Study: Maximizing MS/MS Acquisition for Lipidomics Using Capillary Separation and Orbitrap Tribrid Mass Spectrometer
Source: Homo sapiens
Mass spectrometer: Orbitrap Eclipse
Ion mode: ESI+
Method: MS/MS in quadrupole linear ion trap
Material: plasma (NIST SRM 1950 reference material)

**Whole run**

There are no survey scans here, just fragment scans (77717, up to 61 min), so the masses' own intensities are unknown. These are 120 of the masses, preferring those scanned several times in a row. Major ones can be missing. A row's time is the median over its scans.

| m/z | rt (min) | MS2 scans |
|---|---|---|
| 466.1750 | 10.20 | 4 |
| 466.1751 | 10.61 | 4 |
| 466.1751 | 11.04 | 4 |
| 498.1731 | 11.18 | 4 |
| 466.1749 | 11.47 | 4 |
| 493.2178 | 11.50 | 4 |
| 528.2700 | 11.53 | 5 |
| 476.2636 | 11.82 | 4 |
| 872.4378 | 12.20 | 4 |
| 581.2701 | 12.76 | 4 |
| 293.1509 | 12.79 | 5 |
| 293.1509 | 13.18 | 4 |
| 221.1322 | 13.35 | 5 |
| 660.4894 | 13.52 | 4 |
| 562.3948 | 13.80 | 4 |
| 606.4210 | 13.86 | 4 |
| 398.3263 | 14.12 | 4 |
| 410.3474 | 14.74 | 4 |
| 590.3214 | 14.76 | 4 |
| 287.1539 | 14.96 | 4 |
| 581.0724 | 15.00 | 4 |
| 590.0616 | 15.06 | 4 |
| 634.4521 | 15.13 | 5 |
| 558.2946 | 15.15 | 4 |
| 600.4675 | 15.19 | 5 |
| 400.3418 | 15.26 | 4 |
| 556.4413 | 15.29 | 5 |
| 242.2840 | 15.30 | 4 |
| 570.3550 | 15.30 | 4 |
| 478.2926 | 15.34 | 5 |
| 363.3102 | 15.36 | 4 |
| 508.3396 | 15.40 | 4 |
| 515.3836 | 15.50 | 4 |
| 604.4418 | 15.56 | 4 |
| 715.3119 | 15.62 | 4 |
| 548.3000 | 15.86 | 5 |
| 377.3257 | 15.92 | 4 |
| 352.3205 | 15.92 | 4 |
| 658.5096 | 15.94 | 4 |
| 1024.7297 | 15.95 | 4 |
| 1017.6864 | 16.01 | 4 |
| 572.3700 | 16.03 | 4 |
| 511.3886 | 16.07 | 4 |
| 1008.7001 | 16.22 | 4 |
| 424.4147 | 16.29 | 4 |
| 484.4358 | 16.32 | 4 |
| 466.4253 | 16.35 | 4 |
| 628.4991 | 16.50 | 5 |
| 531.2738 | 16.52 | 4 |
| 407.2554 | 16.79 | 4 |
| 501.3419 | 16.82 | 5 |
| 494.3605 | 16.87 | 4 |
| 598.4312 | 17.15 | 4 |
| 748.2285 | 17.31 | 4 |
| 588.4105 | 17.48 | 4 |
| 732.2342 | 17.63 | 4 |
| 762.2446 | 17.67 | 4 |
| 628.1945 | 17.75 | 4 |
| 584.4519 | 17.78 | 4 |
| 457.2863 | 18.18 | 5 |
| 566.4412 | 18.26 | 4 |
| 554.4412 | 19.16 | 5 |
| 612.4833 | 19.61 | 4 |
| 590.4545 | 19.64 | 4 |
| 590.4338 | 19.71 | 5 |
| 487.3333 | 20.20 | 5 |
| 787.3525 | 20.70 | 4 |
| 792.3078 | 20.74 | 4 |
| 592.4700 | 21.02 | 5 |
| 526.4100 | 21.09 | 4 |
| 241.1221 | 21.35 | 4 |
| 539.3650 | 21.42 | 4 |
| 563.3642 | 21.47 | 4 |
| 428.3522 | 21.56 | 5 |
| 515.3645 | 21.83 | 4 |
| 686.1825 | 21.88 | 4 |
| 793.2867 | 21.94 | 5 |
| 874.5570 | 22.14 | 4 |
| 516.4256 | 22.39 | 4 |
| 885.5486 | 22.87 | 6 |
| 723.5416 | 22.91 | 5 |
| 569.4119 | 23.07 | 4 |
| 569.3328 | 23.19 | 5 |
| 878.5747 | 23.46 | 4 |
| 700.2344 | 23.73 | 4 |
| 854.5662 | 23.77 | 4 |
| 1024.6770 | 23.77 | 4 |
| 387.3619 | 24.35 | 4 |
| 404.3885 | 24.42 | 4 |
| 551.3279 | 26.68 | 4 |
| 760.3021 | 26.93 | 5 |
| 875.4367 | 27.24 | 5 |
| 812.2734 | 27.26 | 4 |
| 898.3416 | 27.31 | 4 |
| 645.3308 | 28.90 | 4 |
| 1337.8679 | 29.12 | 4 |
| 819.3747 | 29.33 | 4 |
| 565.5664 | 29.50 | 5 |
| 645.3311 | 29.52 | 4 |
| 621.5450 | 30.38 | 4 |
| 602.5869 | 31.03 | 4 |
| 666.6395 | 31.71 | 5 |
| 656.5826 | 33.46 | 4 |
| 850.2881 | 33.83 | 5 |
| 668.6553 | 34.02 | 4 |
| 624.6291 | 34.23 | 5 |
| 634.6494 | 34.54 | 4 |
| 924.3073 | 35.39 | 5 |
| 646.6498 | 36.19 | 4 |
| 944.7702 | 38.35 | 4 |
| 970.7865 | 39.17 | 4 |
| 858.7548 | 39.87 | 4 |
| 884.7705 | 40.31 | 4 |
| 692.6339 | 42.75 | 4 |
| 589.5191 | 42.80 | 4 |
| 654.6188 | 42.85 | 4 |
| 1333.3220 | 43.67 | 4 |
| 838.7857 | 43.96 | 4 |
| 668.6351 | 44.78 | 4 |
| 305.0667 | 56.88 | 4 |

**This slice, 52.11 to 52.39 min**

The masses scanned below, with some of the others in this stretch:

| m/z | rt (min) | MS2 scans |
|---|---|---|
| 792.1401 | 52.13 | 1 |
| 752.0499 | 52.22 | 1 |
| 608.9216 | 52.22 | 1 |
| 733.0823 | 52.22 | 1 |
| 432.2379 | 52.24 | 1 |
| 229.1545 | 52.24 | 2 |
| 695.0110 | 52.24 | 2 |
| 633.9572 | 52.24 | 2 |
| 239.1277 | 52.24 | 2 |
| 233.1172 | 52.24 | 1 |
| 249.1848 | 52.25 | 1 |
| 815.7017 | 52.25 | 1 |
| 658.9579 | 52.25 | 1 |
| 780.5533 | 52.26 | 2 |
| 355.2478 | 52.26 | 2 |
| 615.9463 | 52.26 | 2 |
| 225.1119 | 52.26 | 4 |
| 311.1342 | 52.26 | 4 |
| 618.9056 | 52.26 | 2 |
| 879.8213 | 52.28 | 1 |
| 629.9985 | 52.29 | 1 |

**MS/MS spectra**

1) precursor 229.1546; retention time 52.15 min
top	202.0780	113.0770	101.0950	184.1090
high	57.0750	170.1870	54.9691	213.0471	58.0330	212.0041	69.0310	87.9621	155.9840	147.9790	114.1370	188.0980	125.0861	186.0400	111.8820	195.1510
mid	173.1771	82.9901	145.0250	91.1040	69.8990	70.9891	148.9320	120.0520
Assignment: Tentative composition C11H21N2O3+. A better scan would help confirm this. Some main peaks are unassigned, so the spectrum may be mixed.

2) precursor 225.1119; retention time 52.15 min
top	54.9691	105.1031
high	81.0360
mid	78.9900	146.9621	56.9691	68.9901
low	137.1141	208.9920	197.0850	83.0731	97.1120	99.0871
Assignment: The ion is C12H17O4+. A better scan would help confirm this. Some main peaks are unassigned, so the spectrum may be mixed.

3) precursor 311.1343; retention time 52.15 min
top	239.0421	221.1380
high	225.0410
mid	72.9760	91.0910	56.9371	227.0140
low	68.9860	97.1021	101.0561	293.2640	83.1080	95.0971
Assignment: Likely siloxane background ion. A better scan would help confirm this.

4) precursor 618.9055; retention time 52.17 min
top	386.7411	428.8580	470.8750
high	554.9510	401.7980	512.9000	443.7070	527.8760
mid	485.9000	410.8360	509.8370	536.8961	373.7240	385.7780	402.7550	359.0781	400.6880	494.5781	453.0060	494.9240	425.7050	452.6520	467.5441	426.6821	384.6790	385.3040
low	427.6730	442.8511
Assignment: Likely inorganic or metal-containing ion.

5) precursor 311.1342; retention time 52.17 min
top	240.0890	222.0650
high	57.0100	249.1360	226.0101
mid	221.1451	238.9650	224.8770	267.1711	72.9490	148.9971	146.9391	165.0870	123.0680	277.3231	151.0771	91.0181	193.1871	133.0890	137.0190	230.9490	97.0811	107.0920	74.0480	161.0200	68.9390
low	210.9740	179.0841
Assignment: Likely siloxane background ion. A better scan would help confirm this.

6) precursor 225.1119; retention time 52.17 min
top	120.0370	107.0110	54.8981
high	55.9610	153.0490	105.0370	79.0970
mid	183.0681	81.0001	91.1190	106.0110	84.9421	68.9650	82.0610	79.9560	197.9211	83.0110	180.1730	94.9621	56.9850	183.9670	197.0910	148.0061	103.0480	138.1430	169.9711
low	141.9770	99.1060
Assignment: The ion is C12H17O4+. A better scan would help confirm this. Some main peaks are unassigned, so the spectrum may be mixed.

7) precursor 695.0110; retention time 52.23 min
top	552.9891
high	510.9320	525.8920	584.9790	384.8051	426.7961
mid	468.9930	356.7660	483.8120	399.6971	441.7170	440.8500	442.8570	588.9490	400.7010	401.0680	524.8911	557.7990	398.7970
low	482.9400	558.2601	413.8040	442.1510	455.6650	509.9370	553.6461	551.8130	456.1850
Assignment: Likely inorganic or metal-containing ion.

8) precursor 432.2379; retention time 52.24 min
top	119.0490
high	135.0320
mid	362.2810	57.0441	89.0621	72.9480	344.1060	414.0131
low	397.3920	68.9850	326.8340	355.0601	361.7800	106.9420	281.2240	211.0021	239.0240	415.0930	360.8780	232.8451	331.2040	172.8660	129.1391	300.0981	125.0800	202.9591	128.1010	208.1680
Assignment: Tentative composition C24H34NO6+.
Peak assignments:
135.0320 C7H5NO2+•
119.0490 C8H7O+

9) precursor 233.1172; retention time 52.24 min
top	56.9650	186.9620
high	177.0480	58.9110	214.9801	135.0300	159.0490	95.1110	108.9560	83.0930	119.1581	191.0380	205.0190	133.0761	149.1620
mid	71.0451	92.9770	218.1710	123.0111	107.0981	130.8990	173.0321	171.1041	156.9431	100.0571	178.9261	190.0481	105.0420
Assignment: Tentative composition C14H17O3+. A better scan would help confirm this. Some main peaks are unassigned, so the spectrum may be mixed.

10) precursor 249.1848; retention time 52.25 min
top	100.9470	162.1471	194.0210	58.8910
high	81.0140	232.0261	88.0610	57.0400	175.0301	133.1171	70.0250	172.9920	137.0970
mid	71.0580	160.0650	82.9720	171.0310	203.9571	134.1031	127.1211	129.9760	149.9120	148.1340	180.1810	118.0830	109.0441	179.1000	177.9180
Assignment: Tentative composition C16H25O2+. A better scan would help confirm this. Some main peaks are unassigned, so the spectrum may be mixed.

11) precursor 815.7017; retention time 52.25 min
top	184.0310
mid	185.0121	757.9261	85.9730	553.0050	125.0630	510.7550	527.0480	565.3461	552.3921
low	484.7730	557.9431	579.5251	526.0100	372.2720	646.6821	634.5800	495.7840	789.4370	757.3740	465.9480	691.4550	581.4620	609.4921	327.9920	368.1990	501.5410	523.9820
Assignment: Probably SM 42:1;O2, C47H95N2O6P, as [M+H]+. A better scan would help confirm this.

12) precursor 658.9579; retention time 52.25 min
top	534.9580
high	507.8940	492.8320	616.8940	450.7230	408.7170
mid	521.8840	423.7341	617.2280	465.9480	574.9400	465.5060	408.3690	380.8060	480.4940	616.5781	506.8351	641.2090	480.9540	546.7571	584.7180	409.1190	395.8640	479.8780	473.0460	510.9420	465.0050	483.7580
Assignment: Likely inorganic or metal-containing ion.

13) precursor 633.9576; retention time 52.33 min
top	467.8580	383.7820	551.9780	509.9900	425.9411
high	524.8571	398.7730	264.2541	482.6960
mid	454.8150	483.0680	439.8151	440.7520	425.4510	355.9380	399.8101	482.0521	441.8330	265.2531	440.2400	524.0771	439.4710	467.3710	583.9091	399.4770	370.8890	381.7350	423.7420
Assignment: Likely inorganic or metal-containing ion.

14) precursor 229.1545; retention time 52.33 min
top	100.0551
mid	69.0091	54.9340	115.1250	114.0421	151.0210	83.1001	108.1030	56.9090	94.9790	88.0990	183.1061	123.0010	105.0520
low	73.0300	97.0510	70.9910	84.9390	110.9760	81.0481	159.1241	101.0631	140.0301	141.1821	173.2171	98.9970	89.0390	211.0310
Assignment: Tentative composition C11H21N2O3+. A better scan would help confirm this. Some main peaks are unassigned, so the spectrum may be mixed.

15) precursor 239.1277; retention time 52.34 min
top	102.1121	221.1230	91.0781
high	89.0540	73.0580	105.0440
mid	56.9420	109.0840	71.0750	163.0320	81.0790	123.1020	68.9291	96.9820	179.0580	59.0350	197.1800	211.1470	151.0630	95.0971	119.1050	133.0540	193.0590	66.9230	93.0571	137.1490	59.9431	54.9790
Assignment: No confident formula. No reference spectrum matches.

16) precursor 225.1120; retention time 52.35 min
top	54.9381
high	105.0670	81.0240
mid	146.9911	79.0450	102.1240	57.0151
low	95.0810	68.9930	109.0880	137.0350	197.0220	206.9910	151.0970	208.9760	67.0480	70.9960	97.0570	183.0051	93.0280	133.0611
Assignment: The ion is C12H17O4+. A better scan would help confirm this. Some main peaks are unassigned, so the spectrum may be mixed.

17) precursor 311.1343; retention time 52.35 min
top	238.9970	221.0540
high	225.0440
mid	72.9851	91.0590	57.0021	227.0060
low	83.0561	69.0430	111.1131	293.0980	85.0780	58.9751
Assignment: Likely siloxane background ion. A better scan would help confirm this.

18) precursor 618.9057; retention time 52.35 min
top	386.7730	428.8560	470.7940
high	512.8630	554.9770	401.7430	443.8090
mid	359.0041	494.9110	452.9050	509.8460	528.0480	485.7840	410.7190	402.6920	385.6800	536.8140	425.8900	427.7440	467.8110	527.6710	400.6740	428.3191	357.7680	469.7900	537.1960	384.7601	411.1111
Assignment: Likely inorganic or metal-containing ion.

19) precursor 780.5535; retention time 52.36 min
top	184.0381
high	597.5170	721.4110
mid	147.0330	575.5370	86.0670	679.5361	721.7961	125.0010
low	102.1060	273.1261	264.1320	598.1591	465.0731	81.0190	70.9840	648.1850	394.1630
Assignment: Probably PC 36:5, C44H78NO8P, as [M+H]+.
Peak assignments:
575.5370 C38H71O3+
184.0381 C11H6NO2+

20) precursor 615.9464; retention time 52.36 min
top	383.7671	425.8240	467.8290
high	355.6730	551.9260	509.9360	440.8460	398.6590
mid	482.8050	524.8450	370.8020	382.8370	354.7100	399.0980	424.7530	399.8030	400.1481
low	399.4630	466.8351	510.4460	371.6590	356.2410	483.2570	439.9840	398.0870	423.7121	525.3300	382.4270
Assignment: Likely inorganic or metal-containing ion.

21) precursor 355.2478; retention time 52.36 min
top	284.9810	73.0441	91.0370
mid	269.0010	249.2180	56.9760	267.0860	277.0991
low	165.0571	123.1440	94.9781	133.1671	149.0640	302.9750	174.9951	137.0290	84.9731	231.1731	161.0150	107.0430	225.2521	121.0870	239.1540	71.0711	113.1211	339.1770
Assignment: Likely siloxane background ion. A better scan would help confirm this.

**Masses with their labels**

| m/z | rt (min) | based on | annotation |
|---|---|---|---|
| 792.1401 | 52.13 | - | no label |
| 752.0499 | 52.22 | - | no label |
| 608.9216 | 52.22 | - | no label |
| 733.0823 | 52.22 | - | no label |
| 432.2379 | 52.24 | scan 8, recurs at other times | tentatively C24H34NO6+ (perhaps background, or a peak's tail) |
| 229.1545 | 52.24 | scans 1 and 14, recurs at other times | tentatively C11H21N2O3+ (the spectrum may be mixed) (perhaps background, or a peak's tail) |
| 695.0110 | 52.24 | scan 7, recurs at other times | probably an inorganic or metal-containing ion (perhaps background, or a peak's tail) |
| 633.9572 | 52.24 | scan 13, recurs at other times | probably an inorganic or metal-containing ion (perhaps background, or a peak's tail) |
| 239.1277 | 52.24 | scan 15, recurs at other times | no label (perhaps background, or a peak's tail) |
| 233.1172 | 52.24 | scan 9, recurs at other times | tentatively C14H17O3+ (the spectrum may be mixed) (perhaps background, or a peak's tail) |
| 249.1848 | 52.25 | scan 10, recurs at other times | tentatively C16H25O2+ (the spectrum may be mixed) (perhaps background, or a peak's tail) |
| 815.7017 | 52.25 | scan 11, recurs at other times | likely SM 42:1;O2, C47H95N2O6P [M+H]+ (perhaps background, or a peak's tail) |
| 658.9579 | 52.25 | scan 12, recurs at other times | probably an inorganic or metal-containing ion (perhaps background, or a peak's tail) |
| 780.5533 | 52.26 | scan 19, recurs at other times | likely PC 36:5, C44H78NO8P [M+H]+ (perhaps background, or a peak's tail) |
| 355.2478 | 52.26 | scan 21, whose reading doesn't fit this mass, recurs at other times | no label (perhaps background, or a peak's tail) |
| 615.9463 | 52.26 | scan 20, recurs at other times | probably an inorganic or metal-containing ion (perhaps background, or a peak's tail) |
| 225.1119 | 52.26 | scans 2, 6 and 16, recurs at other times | probably C12H17O4+ (the spectrum may be mixed) (perhaps background, or a peak's tail) |
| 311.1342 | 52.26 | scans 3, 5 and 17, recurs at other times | probably a siloxane background ion (perhaps background, or a peak's tail) |
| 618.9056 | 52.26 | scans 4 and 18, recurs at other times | probably an inorganic or metal-containing ion (perhaps background, or a peak's tail) |
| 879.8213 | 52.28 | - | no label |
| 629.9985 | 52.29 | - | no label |